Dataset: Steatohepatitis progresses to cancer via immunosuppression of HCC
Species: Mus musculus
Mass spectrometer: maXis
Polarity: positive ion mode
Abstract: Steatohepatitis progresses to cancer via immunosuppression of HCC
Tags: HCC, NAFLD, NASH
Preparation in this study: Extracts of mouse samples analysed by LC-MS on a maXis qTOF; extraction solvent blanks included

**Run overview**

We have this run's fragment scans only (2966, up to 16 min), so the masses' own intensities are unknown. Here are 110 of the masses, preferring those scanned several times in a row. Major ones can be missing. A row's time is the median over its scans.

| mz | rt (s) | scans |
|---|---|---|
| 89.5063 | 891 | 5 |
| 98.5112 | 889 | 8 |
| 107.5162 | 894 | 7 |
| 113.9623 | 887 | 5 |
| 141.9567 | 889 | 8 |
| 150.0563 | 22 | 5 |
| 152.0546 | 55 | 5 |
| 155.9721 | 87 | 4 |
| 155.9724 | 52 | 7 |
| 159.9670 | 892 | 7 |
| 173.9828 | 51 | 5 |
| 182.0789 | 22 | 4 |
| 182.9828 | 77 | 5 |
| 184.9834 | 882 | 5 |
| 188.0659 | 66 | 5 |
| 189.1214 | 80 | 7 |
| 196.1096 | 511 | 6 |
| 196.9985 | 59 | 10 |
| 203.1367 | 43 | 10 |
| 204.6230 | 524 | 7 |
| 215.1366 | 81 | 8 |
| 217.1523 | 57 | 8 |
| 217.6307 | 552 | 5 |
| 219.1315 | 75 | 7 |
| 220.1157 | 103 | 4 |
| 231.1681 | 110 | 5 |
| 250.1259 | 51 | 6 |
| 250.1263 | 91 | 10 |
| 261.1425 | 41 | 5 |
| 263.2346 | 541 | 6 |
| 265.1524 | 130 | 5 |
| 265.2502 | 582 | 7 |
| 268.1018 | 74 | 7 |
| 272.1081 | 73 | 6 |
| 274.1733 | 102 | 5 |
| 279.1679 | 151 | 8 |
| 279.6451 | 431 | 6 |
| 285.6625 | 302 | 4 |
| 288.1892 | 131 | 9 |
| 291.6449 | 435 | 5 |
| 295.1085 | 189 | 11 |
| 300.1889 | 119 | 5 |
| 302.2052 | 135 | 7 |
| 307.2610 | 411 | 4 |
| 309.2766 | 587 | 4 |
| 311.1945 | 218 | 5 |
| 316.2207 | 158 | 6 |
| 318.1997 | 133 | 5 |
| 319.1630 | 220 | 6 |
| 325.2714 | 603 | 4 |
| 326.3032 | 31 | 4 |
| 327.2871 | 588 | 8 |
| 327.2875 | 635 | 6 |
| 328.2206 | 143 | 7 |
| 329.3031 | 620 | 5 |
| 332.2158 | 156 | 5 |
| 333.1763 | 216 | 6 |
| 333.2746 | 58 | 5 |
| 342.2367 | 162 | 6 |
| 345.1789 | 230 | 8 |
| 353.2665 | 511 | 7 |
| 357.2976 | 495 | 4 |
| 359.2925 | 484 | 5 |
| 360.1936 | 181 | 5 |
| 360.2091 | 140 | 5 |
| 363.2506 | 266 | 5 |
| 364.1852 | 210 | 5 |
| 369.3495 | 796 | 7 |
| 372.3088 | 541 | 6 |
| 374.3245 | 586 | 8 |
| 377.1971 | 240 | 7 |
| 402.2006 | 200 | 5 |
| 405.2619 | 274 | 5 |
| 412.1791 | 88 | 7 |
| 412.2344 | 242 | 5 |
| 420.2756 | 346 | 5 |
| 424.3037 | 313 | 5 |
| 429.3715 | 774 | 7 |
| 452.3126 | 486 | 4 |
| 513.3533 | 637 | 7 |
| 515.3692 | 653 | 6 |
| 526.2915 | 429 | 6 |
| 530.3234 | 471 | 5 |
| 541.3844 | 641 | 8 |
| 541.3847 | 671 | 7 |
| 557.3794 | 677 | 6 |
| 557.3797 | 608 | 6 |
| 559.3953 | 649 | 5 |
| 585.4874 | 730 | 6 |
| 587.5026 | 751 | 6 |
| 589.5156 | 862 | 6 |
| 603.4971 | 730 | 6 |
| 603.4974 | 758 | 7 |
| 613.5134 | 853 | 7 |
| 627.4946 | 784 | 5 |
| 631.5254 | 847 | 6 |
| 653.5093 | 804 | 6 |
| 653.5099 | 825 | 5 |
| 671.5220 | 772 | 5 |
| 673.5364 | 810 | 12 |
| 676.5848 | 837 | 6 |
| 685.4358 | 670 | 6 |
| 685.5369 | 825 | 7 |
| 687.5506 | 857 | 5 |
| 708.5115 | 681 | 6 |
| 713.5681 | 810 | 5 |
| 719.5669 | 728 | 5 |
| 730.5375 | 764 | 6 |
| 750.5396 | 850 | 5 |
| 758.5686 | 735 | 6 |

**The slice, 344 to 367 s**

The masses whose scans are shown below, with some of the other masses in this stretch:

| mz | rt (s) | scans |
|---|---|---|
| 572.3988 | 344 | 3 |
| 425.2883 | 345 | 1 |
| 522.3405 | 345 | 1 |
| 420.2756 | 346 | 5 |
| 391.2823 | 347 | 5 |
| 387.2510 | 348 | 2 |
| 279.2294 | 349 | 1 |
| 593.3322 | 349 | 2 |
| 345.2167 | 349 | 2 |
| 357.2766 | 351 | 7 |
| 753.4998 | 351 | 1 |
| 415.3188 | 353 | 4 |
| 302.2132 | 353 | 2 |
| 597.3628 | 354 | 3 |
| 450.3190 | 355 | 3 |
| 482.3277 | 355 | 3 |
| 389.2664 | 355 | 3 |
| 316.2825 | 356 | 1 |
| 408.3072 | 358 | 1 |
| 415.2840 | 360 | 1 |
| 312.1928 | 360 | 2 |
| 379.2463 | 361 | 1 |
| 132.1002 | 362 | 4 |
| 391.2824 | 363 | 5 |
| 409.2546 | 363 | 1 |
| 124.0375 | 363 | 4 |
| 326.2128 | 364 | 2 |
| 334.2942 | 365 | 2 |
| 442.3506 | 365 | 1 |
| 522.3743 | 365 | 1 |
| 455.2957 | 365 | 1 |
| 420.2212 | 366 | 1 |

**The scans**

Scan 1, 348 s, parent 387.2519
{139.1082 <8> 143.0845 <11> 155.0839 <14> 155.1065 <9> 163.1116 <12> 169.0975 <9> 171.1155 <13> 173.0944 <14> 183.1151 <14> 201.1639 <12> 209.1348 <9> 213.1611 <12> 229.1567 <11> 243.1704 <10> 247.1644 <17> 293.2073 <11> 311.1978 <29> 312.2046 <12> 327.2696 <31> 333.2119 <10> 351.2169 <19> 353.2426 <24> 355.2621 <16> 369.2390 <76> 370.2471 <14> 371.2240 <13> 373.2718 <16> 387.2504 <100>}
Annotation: Best ion formula, uncertain: C24H35O4+. Confidence 0.80.
Possible structures for C24H34O4 [M+H]+ (probability): 12alpha-hydroxy-3-oxochola-4,6-dien-24-oate, CC(CCC(=O)O)C1CCC2C3C=CC4=CC(=O)CCC4(C)C3CC(O)C12C (0.39); CC(=O)C12OC1CC1C3CC=C4C5OC(C)(C)OC5CCC4(C)C3CCC12C (0.04); other (0.57)
Fragment ions: m/z 143.0845 C11H11+; m/z 155.0839 C12H11+; m/z 155.1065 C9H15O2+; m/z 163.1116 C11H15O+; m/z 171.1155 C13H15+; m/z 173.0944 C12H13O+; m/z 183.1151 C14H15+; m/z 213.1611 C16H21+; m/z 229.1567 C16H21O+; m/z 243.1704 C17H23O+; m/z 293.2073 C18H29O3+ loss of C6H6O; m/z 311.1978 C21H27O2+ loss of C3H8O2; m/z 369.2390 C24H33O3+ loss of H2O; m/z 387.2504 C24H35O4+ precursor

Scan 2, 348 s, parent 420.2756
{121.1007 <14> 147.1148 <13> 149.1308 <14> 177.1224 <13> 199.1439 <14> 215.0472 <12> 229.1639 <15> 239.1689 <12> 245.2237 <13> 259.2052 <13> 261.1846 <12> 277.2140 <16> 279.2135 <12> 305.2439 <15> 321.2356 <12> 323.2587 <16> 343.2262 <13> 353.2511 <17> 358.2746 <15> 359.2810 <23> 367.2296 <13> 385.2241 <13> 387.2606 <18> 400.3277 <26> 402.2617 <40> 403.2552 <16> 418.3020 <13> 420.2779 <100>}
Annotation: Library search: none. No confident formula. Precursor loses H2O to 402.2617. By mass alone: 149.1308 C11H17+, 121.1007 C9H13+.

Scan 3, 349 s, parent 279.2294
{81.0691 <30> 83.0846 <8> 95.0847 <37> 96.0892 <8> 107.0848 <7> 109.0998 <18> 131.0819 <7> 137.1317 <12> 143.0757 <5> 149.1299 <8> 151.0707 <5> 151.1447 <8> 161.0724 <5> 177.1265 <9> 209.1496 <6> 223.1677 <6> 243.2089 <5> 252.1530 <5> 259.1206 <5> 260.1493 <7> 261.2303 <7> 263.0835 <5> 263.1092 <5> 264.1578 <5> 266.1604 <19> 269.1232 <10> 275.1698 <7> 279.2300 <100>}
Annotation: Best ion formula, uncertain: C18H31O2+.

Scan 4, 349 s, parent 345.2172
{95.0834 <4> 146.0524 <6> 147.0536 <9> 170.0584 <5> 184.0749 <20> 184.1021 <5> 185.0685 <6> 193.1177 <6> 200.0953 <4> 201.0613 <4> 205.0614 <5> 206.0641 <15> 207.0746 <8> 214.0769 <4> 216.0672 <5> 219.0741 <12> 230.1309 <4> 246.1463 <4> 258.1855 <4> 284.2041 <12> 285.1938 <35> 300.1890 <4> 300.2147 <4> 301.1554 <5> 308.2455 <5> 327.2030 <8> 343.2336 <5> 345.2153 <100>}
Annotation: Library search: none. No confident formula. Precursor loses H2O to 327.2030, C2H4O2 to 285.1938.

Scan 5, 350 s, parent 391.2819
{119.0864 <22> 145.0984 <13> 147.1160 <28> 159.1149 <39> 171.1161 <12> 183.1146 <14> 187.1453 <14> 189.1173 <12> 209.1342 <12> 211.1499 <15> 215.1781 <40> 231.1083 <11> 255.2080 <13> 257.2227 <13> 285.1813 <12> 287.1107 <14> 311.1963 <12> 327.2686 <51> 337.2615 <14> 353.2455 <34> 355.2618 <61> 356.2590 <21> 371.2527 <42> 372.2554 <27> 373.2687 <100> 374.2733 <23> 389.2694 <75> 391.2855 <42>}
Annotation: Ion formula C24H39O4+; adduct and structure open.

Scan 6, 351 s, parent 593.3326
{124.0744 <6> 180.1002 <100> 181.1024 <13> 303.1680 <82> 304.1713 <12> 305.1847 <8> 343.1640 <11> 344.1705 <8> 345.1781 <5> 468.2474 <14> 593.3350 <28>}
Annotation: [M+H]+ of C33H44N4O6; best candidate, uncertain: Urobilinogen, CCC1=C(C)C(Cc2[nH]c(Cc3[nH]c(CC4NC(=O)C(C)=C4CC)c(C)c3CCC(=O)O)c(CCC(=O)O)c2C)NC1=O. Confidence 0.64.
Possible structures for C33H44N4O6 [M+H]+ (probability): Urobilinogen, CCC1=C(C)C(Cc2[nH]c(Cc3[nH]c(CC4NC(=O)C(C)=C4CC)c(C)c3CCC(=O)O)c(CCC(=O)O)c2C)NC1=O (0.64); CCC1=C(C)C(Cc2[nH]c(Cc3[nH]c(CC4NC(=O)C(CC)=C4C)c(C)c3CCC(=O)O)c(CCC(=O)O)c2C)NC1=O (0.06); other (0.30)
Fragment ions: m/z 124.0744 C7H10NO+; m/z 180.1002 C10H14NO2+; m/z 303.1680 C17H23N2O3+; m/z 344.1705 C22H22N3O+; m/z 345.1781 C19H25N2O4+

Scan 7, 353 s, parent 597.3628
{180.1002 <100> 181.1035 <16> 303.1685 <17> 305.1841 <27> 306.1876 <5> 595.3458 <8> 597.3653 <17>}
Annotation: [M+H]+ of C33H48N4O6, probably Stercobilinogen, CCC1C(=O)NC(Cc2[nH]c(Cc3[nH]c(CC4NC(=O)C(C)C4CC)c(C)c3CCC(=O)O)c(CCC(=O)O)c2C)C1C. Confidence 0.72.
Possible structures for C33H48N4O6 [M+H]+ (probability): Stercobilinogen, CCC1C(=O)NC(Cc2[nH]c(Cc3[nH]c(CC4NC(=O)C(C)C4CC)c(C)c3CCC(=O)O)c(CCC(=O)O)c2C)C1C (0.72); other (0.28)
Fragment ions: m/z 180.1002 C10H14NO2+; m/z 303.1685 C17H23N2O3+; m/z 305.1841 C17H25N2O3+; m/z 597.3653 C33H49N4O6+ precursor

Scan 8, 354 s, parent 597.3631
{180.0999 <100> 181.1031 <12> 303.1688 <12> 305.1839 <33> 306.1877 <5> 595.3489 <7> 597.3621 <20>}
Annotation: [M+H]+ of C33H48N4O6, probably Stercobilinogen, CCC1C(=O)NC(Cc2[nH]c(Cc3[nH]c(CC4NC(=O)C(C)C4CC)c(C)c3CCC(=O)O)c(CCC(=O)O)c2C)C1C. Confidence 0.72. Class: Tetrapyrroles and derivatives.
Possible structures for C33H48N4O6 [M+H]+ (probability): Stercobilinogen, CCC1C(=O)NC(Cc2[nH]c(Cc3[nH]c(CC4NC(=O)C(C)C4CC)c(C)c3CCC(=O)O)c(CCC(=O)O)c2C)C1C (0.72); other (0.28)
Fragment ions: m/z 180.0999 C10H14NO2+; m/z 305.1839 C17H25N2O3+; m/z 597.3621 C33H49N4O6+ precursor

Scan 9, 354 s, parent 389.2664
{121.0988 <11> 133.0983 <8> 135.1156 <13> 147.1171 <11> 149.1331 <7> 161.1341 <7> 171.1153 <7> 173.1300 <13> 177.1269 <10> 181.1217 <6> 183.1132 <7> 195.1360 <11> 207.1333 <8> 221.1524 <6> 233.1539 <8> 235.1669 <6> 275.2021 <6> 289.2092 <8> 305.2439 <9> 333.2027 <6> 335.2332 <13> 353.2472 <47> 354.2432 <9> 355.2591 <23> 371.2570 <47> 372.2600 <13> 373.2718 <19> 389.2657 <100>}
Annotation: Ion formula C24H37O4+; adduct and structure open.

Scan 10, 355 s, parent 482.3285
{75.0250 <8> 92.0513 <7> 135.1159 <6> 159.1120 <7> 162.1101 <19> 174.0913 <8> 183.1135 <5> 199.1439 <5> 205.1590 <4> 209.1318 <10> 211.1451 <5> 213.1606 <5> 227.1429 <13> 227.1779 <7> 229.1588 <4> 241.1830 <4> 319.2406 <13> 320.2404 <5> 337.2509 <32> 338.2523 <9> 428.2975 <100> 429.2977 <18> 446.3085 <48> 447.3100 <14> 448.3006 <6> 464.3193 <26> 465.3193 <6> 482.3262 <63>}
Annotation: Tentatively CSCCNC(=O)CCC(C)C1CCC2C3C(O)CC4CC(O)CCC4(C)C3CC(O)C12C or a related isomer (C27H47NO4S, [M+H]+). Confidence 0.52.
Possible structures for C27H47NO4S [M+H]+ (probability): CSCCNC(=O)CCC(C)C1CCC2C3C(O)CC4CC(O)CCC4(C)C3CC(O)C12C (0.41); CSCCNC(=O)CCC(C)C1CCC2C3C(O)C(O)C4CC(O)CCC4(C)C3CCC12C (0.12); other (0.47)
Fragment ions: m/z 75.0250 C3H7S+; m/z 92.0513 C3H10NS+; m/z 135.1159 C10H15+; m/z 162.1101 C7H16NO3+; m/z 183.1135 C14H15+; m/z 205.1590 C11H25OS+; m/z 209.1318 C16H17+; m/z 211.1451 C16H19+; m/z 213.1606 C16H21+; m/z 227.1429 C13H23OS+; m/z 227.1779 C17H23+; m/z 229.1588 C13H25OS+; m/z 428.2975 C27H42NOS+ loss of 3 H2O; m/z 429.2977 C24H45O4S+ loss of C3H3N; m/z 482.3262 C27H48NO4S+ precursor

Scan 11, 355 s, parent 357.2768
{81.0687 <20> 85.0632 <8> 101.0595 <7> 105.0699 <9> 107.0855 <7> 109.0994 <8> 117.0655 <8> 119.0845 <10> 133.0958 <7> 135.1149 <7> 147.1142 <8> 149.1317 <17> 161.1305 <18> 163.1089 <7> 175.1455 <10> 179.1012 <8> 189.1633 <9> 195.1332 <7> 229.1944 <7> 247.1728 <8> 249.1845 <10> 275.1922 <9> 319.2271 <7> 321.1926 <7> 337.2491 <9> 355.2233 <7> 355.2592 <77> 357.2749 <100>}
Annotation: Best ion formula, uncertain: C24H37O2+. Confidence 0.57.
Fragment ions: m/z 81.0687 C6H9+; m/z 85.0632 C5H9O+; m/z 101.0595 C5H9O2+; m/z 105.0699 C8H9+; m/z 107.0855 C8H11+; m/z 109.0994 C8H13+; m/z 119.0845 C9H11+; m/z 135.1149 C10H15+; m/z 147.1142 C11H15+; m/z 149.1317 C11H17+; m/z 161.1305 C12H17+; m/z 163.1089 C11H15O+; m/z 175.1455 C13H19+; m/z 189.1633 C14H21+; m/z 229.1944 C17H25+; m/z 249.1845 C16H25O2+; m/z 357.2749 C24H37O2+ precursor

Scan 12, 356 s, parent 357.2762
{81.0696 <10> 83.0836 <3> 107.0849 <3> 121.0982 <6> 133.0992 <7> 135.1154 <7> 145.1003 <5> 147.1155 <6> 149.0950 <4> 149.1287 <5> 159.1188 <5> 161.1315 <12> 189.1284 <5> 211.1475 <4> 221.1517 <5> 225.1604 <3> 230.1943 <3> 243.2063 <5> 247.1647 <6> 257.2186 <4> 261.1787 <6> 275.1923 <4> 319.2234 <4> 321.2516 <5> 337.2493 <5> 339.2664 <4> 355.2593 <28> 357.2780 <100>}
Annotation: Ion formula C24H37O2+; adduct and structure open. Confidence 0.95.
Fragment ions: m/z 81.0696 C6H9+; m/z 83.0836 C6H11+; m/z 107.0849 C8H11+; m/z 133.0992 C10H13+; m/z 135.1154 C10H15+; m/z 145.1003 C11H13+; m/z 147.1155 C11H15+; m/z 149.0950 C10H13O+; m/z 161.1315 C12H17+; m/z 211.1475 C16H19+; m/z 221.1517 C14H21O2+; m/z 225.1604 C17H21+; m/z 243.2063 C18H27+; m/z 247.1647 C16H23O2+; m/z 339.2664 C24H35O+ loss of H2O; m/z 357.2780 C24H37O2+ precursor

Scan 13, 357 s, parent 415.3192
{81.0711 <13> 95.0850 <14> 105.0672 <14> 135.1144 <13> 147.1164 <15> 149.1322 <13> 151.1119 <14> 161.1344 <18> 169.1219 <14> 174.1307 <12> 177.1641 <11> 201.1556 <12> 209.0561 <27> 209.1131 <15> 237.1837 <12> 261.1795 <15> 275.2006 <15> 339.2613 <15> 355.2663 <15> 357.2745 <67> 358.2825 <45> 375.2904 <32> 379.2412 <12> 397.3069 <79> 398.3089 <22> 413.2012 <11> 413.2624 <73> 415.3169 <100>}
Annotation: Ion formula C27H43O3+; adduct and structure open.

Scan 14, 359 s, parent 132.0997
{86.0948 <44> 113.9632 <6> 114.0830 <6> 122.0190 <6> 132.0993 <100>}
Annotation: C6H14NO2+; most likely C6H13NO2 as [M+H]+. No structure assigned. Confidence 0.86. Class: Carboxylic acids and derivatives.
Possible structures for C6H13NO2 [M+H]+ (probability): Isoleucine, CCC(C)C(N)C(=O)O (0.16); Leucine, CC(C)CC(N)C(=O)O (0.05); other (0.79)
Fragment ions: m/z 86.0948 C5H12N+ loss of CH2O2; m/z 132.0993 C6H14NO2+ precursor

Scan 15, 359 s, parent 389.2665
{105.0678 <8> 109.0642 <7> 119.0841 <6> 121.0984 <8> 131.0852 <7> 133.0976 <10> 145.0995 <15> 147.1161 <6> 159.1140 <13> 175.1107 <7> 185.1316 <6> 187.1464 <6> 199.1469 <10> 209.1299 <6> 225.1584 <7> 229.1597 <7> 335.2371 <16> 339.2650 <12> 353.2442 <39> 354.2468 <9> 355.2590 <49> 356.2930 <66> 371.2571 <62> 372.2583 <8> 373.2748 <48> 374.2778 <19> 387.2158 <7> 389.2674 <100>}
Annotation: Ion formula C24H37O4+; adduct and structure open.

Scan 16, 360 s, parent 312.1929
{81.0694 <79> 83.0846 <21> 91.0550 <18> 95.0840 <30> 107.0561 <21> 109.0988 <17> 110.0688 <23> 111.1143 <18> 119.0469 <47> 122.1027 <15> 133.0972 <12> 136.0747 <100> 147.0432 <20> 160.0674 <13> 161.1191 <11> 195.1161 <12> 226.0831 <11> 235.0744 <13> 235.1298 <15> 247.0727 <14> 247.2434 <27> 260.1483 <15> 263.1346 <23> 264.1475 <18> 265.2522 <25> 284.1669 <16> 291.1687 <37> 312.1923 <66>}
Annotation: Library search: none. No confident formula. By mass alone: 111.1143 C8H15+, 83.0846 C6H11+, 81.0694 C6H9+.

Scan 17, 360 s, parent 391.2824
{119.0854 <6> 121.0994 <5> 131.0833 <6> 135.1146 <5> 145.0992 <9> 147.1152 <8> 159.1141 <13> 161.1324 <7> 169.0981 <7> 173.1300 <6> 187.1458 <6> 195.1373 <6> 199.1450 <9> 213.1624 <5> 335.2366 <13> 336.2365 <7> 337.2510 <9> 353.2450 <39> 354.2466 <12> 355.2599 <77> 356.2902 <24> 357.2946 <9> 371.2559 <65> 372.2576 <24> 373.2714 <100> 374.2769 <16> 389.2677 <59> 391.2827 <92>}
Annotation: Ion formula C24H39O4+; adduct and structure open.

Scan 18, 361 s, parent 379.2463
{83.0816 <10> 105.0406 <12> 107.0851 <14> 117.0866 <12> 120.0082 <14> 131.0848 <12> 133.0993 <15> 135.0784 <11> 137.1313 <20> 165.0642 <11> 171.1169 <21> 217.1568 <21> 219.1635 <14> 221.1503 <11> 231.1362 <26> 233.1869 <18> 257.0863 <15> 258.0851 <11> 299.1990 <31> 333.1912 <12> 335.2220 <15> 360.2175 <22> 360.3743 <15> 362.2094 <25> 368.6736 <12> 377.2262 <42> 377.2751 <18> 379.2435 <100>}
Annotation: Best ion formula, uncertain: C22H35O5+.

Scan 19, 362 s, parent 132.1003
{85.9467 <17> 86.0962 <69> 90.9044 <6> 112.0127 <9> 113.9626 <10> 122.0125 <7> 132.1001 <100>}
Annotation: C6H14NO2+; most likely C6H13NO2 as [M+H]+. No structure assigned. Confidence 0.84.
Possible structures for C6H13NO2 [M+H]+ (probability): Isoleucine, CCC(C)C(N)C(=O)O (0.16); Leucine, CC(C)CC(N)C(=O)O (0.05); other (0.79)
Fragment ions: m/z 86.0962 C5H12N+ loss of CH2O2; m/z 132.1001 C6H14NO2+ precursor

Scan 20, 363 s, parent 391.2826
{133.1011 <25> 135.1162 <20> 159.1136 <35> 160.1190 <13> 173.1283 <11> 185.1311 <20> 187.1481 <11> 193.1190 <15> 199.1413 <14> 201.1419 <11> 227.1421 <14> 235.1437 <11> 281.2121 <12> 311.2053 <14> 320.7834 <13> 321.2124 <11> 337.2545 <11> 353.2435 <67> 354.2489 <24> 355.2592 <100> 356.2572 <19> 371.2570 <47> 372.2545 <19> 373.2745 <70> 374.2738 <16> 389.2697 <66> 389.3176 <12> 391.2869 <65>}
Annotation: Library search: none. No confident formula. Precursor loses 2 H2O to 355.2592. By mass alone: 135.1162 C10H15+.

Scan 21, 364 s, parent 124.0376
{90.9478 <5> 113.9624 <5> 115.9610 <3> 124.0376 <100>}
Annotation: Ion formula C6H6NO2+; adduct and structure open. This scan alone may not settle the call.

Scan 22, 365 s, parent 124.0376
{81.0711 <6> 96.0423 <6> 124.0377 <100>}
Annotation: Best ion formula, uncertain: C6H6NO2+. Confidence 0.72.
Possible structures for C6H5NO2 [M+H]+ (probability): Isonicotinic acid, O=C(O)c1ccncc1 (0.05); Picolinic acid, O=C(O)c1ccccn1 (0.05); other (0.90)
Fragment ions: m/z 96.0423 C5H6NO+ loss of CO; m/z 124.0377 C6H6NO2+ precursor

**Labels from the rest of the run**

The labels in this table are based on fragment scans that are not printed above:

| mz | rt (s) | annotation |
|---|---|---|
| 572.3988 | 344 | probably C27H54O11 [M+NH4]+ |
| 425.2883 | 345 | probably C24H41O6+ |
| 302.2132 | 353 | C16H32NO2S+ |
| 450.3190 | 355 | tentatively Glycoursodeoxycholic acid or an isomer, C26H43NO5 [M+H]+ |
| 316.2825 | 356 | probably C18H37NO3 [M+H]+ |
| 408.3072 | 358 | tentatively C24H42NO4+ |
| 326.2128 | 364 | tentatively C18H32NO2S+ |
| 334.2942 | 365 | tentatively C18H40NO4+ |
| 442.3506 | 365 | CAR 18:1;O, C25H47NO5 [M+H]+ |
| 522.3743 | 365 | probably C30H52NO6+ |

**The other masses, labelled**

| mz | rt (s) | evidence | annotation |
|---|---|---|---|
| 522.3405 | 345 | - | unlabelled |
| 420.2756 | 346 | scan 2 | unlabelled |
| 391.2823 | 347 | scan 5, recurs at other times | probably C24H39O4+ (perhaps background, or a peak's tail) |
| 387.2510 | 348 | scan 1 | tentatively C24H35O4+ |
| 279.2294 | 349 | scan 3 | tentatively C18H31O2+ |
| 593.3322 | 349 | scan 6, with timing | tentatively Urobilinogen, C33H44N4O6 [M+H]+, though it may just be [M+K]+ of the molecule that gives 572.3988 (C27H54O11) |
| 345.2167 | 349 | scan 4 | unlabelled |
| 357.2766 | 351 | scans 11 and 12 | tentatively C24H37O2+ |
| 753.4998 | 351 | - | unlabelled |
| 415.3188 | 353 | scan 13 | probably C27H43O3+ |
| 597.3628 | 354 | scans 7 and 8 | likely Stercobilinogen, C33H48N4O6 [M+H]+ |
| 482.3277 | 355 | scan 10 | tentatively CSCCNC(=O)CCC(C)C1CCC2C3C(O)CC4CC(O)CCC4(C)C3CC(O)C12C or an isomer, C27H47NO4S [M+H]+ |
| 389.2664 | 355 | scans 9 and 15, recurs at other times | probably C24H37O4+ (perhaps background, or a peak's tail) |
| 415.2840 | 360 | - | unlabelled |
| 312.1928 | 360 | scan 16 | unlabelled |
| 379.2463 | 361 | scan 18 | tentatively C22H35O5+ |
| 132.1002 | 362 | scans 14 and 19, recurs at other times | probably C6H13NO2 [M+H]+ (perhaps background, or a peak's tail) |
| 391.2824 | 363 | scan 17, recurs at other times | probably C24H39O4+ (perhaps background, or a peak's tail) |
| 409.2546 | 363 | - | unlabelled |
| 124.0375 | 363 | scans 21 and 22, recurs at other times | probably C6H6NO2+ (perhaps background, or a peak's tail) |
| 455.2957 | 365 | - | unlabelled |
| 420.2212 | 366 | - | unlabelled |